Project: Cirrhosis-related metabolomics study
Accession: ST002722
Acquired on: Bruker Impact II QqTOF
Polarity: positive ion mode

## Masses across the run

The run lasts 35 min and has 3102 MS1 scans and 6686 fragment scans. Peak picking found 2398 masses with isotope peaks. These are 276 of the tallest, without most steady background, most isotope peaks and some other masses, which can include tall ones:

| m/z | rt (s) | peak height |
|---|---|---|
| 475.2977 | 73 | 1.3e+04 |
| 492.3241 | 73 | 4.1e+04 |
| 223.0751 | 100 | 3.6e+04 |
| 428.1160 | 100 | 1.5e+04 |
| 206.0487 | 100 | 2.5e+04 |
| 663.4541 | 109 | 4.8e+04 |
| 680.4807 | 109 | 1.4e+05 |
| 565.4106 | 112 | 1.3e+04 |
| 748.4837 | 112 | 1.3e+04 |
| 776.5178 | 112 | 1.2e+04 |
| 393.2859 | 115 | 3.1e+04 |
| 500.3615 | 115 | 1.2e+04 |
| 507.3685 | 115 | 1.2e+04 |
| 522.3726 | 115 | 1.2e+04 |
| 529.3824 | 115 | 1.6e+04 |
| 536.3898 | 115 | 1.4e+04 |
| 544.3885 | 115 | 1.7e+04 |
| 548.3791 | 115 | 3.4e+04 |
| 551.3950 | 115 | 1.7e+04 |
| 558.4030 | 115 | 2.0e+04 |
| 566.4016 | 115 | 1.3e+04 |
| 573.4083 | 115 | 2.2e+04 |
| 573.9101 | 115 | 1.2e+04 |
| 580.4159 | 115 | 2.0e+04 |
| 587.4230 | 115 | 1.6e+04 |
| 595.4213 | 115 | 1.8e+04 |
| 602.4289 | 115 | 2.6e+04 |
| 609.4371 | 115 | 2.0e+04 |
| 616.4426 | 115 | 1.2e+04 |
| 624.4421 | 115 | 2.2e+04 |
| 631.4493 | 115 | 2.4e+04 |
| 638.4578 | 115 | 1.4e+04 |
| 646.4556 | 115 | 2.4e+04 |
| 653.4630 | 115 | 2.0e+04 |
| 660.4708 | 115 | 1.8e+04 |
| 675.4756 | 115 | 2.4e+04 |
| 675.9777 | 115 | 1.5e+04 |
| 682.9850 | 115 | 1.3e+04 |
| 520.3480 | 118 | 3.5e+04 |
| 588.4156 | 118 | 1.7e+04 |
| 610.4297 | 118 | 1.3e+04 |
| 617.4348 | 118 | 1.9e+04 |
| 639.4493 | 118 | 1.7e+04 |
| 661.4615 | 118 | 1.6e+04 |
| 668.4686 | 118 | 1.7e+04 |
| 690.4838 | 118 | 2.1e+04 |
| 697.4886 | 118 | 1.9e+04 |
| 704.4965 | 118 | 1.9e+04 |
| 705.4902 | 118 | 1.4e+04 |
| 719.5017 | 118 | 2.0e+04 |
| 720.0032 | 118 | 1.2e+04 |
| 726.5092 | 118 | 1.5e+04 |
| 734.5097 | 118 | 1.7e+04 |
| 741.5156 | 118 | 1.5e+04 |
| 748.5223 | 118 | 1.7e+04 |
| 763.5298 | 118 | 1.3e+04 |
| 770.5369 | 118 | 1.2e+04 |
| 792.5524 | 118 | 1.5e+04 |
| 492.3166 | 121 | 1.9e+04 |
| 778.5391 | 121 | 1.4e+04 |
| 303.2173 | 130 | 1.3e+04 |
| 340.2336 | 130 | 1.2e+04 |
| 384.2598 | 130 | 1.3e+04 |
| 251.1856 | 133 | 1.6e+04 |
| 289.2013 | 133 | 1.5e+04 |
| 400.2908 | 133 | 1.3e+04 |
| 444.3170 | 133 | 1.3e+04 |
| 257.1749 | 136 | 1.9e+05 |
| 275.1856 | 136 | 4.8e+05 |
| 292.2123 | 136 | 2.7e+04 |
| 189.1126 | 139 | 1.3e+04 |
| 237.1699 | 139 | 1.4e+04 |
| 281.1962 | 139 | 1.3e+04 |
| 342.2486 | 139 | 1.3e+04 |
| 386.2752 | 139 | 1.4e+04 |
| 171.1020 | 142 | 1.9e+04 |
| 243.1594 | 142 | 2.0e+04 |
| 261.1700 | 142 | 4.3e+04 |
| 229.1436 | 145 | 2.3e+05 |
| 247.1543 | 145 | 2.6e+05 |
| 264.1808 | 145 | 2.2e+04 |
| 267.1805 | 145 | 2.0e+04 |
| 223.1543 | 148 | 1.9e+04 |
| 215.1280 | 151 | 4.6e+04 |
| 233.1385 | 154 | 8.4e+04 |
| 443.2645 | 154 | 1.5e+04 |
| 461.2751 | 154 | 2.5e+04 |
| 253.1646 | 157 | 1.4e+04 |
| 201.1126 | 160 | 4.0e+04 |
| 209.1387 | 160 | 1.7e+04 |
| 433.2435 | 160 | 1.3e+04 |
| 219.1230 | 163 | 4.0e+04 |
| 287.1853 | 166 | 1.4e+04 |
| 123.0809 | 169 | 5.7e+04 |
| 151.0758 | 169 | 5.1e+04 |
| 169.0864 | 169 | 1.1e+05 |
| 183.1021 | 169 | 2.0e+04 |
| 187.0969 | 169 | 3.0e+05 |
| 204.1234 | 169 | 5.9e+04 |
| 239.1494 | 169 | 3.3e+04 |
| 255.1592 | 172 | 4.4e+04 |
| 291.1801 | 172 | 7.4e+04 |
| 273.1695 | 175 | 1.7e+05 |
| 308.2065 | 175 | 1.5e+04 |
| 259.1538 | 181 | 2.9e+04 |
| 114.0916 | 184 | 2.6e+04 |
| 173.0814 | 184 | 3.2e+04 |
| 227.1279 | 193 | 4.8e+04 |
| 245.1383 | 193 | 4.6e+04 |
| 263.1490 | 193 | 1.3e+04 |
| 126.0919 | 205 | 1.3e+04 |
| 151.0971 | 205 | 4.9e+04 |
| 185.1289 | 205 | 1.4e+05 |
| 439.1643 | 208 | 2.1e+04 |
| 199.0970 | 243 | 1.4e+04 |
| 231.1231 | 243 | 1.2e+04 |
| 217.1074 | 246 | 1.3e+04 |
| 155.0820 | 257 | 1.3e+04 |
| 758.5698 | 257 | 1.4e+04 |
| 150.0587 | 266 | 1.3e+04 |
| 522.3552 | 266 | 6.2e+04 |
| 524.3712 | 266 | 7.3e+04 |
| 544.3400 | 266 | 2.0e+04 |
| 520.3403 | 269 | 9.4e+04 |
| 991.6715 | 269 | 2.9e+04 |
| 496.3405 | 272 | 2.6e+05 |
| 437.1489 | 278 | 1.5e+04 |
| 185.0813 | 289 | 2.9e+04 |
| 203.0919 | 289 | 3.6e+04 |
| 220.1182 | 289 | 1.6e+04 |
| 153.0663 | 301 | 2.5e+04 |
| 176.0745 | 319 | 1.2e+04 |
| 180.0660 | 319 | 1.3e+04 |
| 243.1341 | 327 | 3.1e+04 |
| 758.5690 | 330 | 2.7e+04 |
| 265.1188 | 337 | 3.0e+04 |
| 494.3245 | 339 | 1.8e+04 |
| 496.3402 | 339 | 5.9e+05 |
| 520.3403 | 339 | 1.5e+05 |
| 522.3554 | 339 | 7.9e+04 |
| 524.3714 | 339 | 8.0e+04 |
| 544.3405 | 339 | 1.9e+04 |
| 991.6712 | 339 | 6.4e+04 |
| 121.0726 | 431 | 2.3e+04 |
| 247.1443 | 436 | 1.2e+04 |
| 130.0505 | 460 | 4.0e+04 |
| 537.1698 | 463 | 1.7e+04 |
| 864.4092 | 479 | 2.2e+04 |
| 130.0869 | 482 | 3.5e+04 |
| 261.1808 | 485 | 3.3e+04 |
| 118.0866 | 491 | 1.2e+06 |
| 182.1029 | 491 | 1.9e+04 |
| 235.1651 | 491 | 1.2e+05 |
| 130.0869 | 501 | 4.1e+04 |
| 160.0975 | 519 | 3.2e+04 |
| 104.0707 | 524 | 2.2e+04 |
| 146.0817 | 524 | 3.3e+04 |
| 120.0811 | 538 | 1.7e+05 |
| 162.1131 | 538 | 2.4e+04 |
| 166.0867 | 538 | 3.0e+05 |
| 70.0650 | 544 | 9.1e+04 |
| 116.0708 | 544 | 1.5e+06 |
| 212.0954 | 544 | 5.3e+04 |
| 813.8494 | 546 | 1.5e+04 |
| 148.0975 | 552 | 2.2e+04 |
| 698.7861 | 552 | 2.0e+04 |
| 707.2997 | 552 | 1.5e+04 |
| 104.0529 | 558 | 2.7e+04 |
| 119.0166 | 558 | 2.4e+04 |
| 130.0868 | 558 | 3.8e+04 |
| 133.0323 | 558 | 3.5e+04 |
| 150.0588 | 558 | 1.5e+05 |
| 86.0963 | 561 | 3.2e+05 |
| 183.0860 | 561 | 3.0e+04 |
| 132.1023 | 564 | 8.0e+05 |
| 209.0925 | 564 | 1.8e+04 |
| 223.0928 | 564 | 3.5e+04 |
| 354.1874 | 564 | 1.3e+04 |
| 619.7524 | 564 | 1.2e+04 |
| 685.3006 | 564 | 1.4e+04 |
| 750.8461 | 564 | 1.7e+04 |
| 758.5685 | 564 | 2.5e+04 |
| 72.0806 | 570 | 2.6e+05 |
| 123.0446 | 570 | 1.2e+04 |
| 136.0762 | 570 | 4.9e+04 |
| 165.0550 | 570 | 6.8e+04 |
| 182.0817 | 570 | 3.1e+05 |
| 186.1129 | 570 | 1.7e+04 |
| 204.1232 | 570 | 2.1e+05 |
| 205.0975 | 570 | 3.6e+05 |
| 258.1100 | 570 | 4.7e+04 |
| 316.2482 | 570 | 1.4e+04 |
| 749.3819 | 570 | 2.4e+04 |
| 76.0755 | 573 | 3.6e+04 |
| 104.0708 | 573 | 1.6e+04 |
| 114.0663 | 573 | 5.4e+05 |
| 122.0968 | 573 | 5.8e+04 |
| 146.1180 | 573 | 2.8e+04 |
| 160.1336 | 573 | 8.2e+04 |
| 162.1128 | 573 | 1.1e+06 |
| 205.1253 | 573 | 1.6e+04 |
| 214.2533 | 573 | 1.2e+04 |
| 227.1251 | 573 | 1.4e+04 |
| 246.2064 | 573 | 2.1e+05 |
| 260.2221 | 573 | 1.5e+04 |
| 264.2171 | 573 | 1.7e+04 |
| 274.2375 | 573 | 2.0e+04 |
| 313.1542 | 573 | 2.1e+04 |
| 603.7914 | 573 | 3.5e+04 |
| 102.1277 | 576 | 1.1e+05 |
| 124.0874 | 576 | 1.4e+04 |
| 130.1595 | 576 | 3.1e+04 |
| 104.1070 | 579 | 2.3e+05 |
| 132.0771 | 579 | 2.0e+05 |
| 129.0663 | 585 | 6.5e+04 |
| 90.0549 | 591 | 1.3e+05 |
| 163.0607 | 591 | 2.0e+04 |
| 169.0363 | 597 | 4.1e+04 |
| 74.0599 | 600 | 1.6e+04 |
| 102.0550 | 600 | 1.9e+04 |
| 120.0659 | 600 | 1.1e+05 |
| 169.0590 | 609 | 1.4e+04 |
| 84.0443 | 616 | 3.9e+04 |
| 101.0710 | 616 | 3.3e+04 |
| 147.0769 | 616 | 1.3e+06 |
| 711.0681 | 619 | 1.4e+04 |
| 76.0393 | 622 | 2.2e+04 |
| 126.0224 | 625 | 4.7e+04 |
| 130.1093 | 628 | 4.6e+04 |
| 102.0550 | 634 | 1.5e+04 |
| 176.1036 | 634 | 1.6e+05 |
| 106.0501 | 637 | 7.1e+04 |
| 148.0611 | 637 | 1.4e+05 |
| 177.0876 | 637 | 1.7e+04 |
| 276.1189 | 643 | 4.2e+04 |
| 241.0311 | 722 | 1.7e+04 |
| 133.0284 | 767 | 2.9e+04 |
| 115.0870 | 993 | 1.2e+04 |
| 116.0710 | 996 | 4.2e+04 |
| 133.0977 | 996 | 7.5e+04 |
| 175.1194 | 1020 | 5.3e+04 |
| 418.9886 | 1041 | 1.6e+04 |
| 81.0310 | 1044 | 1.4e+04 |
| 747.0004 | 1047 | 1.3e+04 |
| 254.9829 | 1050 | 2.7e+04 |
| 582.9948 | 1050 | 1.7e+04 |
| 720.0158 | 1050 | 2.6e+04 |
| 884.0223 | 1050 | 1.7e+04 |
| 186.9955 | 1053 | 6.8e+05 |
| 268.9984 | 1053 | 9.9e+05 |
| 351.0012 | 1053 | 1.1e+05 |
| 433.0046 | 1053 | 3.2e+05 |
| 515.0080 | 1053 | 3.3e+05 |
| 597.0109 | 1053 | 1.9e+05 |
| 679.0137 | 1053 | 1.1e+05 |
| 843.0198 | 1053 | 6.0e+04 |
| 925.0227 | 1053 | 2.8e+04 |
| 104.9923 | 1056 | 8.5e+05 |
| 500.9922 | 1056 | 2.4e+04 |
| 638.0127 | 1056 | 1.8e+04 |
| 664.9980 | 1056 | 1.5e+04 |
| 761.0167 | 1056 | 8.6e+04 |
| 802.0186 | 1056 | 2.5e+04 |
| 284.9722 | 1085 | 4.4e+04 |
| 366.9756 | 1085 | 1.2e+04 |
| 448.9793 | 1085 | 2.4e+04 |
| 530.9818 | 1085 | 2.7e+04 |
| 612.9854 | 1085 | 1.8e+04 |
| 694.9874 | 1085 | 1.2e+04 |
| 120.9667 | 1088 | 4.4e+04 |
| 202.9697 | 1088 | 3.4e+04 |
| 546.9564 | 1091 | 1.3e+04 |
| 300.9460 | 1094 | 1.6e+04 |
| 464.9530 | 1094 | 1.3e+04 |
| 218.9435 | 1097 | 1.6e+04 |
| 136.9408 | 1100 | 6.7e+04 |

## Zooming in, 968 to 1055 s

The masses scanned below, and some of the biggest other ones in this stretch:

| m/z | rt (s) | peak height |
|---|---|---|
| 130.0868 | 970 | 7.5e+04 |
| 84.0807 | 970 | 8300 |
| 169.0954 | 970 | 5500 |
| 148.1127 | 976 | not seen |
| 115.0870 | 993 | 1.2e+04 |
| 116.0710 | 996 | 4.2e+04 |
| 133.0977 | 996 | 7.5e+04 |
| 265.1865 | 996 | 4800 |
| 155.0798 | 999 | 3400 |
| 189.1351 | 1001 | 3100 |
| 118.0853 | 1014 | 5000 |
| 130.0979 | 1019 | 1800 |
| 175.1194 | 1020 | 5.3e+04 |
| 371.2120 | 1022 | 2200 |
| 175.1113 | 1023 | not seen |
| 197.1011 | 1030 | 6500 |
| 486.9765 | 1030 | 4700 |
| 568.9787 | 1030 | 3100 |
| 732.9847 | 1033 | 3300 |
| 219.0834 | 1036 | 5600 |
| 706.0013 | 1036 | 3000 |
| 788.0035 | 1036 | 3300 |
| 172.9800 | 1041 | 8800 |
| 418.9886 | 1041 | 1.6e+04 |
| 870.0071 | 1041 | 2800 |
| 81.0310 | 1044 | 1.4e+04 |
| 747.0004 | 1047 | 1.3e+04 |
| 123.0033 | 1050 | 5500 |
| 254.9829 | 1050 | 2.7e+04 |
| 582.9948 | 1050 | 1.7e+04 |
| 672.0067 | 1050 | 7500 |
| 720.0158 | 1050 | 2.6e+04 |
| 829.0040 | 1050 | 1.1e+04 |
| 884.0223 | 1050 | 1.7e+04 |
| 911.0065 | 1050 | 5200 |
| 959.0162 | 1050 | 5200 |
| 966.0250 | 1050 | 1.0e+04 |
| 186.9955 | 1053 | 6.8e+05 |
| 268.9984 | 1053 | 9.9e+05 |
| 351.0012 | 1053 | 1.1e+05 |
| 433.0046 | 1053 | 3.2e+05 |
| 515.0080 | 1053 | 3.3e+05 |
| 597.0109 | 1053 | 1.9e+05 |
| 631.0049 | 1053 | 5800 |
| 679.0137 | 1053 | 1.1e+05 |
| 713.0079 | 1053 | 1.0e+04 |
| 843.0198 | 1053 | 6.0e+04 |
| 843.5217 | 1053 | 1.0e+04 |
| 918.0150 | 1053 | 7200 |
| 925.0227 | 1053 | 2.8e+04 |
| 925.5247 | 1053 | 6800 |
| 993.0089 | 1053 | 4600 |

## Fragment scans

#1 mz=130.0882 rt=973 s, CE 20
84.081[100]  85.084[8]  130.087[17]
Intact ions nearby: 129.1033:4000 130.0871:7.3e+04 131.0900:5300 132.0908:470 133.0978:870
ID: C6H12NO2+; most likely C6H11NO2 as [M+H]+. No structure assigned. Estimated probability 0.99. Likely class: Carboxylic acids and derivatives.
Fragment ions:
  84.081 = C5H10N+
  130.087 = precursor
Structure candidates for C6H11NO2 [M+H]+, most likely first:
  Pipecolic acid, O=C(O)C1CCCCN1 (0.22)
  cycloleucine, NC1(C(=O)O)CCCC1 (0.06)
  4-Methyl-2-pyroolidine carboxylic acid, CC1CNC(C(=O)O)C1 (0.03)
  something else (0.69)

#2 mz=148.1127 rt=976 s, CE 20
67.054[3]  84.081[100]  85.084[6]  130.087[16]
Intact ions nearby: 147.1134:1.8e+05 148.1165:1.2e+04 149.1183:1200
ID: Ion formula probably C10H14N+. Estimated probability 0.58.
Fragment ions:
  84.081 = C5H10N+

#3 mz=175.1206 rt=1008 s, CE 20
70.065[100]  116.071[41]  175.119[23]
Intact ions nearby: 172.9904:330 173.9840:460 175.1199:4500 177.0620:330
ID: [M+H]+ of C6H14N4O2, probably Arginine, NC(N)=NCCCC(N)C(=O)O. Estimated probability 0.78.
Fragment ions:
  70.065 = C4H8N+
  116.071 = C5H10NO2+
  175.119 = precursor
Structure candidates for C6H14N4O2 [M+H]+, most likely first:
  Arginine, NC(N)=NCCCC(N)C(=O)O (0.78)
  something else (0.22)

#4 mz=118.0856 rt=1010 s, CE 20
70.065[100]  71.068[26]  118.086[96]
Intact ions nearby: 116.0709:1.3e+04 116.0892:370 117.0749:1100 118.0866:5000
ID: Ion formula probably C5H12NO2+. A better scan would help confirm this. Estimated probability 0.89.
Fragment ions:
  70.065 = C4H8N+
  118.086 = precursor

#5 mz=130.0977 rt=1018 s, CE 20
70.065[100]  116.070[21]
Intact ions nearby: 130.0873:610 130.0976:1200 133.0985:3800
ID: Ion formula C5H12N3O+; adduct and structure open. May be an in-source fragment. Estimated probability 1.00.
Fragment ions:
  70.065 = C4H8N+

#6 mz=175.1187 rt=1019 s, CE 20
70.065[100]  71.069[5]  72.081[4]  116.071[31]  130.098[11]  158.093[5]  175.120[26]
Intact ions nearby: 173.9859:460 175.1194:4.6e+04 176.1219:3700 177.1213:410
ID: [M+H]+ of C6H14N4O2, probably Arginine, NC(N)=NCCCC(N)C(=O)O. Estimated probability 0.85.
Fragment ions:
  70.065 = C4H8N+
  116.071 = C5H10NO2+
  130.098 = C5H12N3O+
  158.093 = C6H12N3O2+
  175.120 = precursor
Structure candidates for C6H14N4O2 [M+H]+, most likely first:
  Arginine, NC(N)=NCCCC(N)C(=O)O (0.85)
  something else (0.15)

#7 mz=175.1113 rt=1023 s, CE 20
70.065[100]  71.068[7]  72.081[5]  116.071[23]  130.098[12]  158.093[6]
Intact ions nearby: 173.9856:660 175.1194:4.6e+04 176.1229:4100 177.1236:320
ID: Formula: undetermined. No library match.

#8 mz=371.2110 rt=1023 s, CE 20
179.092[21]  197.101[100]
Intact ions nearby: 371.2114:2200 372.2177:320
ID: This mass peaks at the same time as that of scan 3, and the two masses fit one molecule, C6H14N4O2, as [M+H]+ there and [2M+Na]+ here. The ion is then C12H28N8NaO4+.

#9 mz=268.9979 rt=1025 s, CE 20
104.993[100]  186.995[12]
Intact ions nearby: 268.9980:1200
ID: Reads as salt cluster ion (C6H9O6Na4+). Estimated probability 0.97.

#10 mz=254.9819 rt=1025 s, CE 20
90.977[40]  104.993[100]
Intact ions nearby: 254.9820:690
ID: Reads as salt cluster ion (C5H7O6Na4+). Estimated probability 0.97.

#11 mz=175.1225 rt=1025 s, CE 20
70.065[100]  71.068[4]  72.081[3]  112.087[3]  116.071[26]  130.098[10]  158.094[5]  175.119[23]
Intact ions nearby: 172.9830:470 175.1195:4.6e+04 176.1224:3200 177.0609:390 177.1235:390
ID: Fragments with one fitting formula: 70.065 C4H8N+. Commonly read as 70.065 (proline immonium), though other structures fit. Candidate ion formulas, none certain: C11H15N2+, score 0.51. If right, neutral C11H14N2, [M+H]+. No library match.

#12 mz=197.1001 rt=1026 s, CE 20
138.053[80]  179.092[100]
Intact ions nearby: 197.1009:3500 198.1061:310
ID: Ion formula C6H14N4NaO2+; adduct and structure open. A better scan would help confirm this. Estimated probability 0.97.
Fragment ions:
  138.053 = C5H9NNaO2+
  179.092 = C6H12N4NaO+
Structure candidates for C6H14N4O2 [M+Na]+, most likely first:
  Arginine, NC(N)=NCCCC(N)C(=O)O (0.11)
  something else (0.89)

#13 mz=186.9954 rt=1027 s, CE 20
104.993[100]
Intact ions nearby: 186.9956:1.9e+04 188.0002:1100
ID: Reads as salt cluster ion (C4H6O4Na3+). A better scan would help confirm this. Estimated probability 0.95.

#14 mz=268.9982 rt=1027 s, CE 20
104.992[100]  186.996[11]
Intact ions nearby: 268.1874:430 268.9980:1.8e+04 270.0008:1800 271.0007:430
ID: Reads as salt cluster ion (C6H9O6Na4+). Estimated probability 0.97.

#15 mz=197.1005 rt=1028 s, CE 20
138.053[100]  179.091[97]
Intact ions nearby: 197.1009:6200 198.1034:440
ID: Ion formula C6H14N4NaO2+; adduct and structure open. A better scan would help confirm this. Estimated probability 0.97.
Fragment ions:
  138.053 = C5H9NNaO2+
  179.091 = C6H12N4NaO+
Structure candidates for C6H14N4O2 [M+Na]+, most likely first:
  Arginine, NC(N)=NCCCC(N)C(=O)O (0.11)
  something else (0.89)

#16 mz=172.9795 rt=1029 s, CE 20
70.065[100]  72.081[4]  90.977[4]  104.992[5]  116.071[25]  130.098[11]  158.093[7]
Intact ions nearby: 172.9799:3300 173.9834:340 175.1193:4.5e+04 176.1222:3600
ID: Formula: undetermined. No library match.

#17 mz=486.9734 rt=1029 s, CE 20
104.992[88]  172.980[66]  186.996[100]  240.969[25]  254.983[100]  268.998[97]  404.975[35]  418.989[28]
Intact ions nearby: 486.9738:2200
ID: Reads as salt cluster ion (C10H12O10F3Na6+). Estimated probability 0.77.

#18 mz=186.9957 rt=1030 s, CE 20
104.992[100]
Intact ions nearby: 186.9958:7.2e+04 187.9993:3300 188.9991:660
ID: Reads as salt cluster ion (C4H6O4Na3+). A better scan would help confirm this. Estimated probability 0.95.

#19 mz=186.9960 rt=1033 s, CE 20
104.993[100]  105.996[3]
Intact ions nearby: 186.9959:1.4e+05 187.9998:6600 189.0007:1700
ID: Reads as salt cluster ion (C4H6O4Na3+). A better scan would help confirm this. Estimated probability 0.95.

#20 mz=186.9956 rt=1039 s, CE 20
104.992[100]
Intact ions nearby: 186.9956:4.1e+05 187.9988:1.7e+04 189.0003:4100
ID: Reads as salt cluster ion (C4H6O4Na3+). A better scan would help confirm this. Estimated probability 0.95.

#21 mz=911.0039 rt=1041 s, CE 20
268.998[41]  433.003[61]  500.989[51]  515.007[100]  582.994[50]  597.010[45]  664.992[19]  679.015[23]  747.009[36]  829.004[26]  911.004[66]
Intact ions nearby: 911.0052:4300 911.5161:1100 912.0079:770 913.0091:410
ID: Reads as salt cluster ion (C20H31O22ClNa11+). Estimated probability 0.73.

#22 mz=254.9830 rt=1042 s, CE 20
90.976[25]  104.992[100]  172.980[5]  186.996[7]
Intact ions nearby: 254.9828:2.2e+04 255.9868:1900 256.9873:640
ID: Candidate ion formulas, none certain: C5H8N2O6PS+, score 0.10. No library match.

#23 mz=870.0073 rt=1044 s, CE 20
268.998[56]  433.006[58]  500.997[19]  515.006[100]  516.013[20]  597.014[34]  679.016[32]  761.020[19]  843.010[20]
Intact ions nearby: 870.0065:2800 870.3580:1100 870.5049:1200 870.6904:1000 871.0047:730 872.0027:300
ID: Reads as multiply charged ion. Another ion of the same compound would help confirm this. Estimated probability 0.90. The spectrum may be mixed.

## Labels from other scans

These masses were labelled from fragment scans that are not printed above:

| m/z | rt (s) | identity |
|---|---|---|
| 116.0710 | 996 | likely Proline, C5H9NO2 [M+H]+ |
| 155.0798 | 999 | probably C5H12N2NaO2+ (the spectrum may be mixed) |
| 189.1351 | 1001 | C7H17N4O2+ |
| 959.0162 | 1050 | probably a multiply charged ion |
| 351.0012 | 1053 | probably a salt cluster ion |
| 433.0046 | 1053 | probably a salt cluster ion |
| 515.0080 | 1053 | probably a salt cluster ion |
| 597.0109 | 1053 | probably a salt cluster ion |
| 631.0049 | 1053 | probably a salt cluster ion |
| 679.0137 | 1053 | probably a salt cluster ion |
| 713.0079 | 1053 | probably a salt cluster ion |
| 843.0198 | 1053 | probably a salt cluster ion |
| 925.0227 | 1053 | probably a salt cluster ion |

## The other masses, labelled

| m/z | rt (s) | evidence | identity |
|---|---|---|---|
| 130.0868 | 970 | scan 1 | probably C6H11NO2 [M+H]+ |
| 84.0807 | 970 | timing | probably an in-source fragment of the molecule that gives 130.0868 (C6H11NO2) |
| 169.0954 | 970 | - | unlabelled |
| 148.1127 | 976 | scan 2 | tentatively C10H14N+ (not in the survey scan, so doubtful) |
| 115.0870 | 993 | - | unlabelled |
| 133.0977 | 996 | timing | probably [M+NH4]+ of the molecule that gives 116.0710 (likely Proline) |
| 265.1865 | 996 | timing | probably [2M+H]+ of the molecule that gives 155.0798 (C5H12N2O2) |
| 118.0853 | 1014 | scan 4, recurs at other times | tentatively C5H12NO2+ (perhaps background, or a peak's tail) |
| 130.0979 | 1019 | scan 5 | C5H12N3O+ |
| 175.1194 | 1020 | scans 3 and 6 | likely Arginine, C6H14N4O2 [M+H]+ |
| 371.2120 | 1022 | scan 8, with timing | probably [2M+Na]+ of the molecule that gives 175.1194 (likely Arginine) |
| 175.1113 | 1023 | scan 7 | unlabelled |
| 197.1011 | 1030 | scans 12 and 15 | probably C6H14N4NaO2+ |
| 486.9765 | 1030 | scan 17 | probably a salt cluster ion |
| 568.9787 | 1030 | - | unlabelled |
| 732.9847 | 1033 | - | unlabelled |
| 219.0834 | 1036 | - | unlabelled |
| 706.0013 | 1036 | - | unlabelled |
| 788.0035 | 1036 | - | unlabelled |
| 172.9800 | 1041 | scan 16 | unlabelled |
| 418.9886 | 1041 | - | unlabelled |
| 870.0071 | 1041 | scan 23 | probably a multiply charged ion |
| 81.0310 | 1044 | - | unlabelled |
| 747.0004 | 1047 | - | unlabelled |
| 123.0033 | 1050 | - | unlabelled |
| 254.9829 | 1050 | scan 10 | probably a salt cluster ion |
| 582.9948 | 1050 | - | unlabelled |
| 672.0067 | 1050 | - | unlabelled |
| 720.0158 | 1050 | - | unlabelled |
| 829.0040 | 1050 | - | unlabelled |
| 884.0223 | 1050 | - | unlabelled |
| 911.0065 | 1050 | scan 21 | probably a salt cluster ion |
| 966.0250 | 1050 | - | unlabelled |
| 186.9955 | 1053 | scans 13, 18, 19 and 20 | probably a salt cluster ion |
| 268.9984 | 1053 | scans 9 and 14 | probably a salt cluster ion |
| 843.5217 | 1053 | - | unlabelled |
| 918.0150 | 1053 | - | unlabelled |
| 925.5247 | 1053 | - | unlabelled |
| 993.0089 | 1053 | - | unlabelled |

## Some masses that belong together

- At 970 s, 2 masses probably come from one molecule, C6H11NO2: 130.0868 [M+H]+ and 84.0807 fragment.
- At 996 s, 2 masses probably come from one molecule, likely Proline (C5H9NO2): 116.0710 [M+H]+ and 133.0977 [M+NH4]+.
- At 999 s, 2 masses probably come from one molecule, C5H12N2O2: 155.0798 [M+Na]+ and 265.1865 [2M+H]+.
- At 1020 s, 2 masses probably come from one molecule, likely Arginine (C6H14N4O2): 175.1194 [M+H]+ and 371.2120 [2M+Na]+.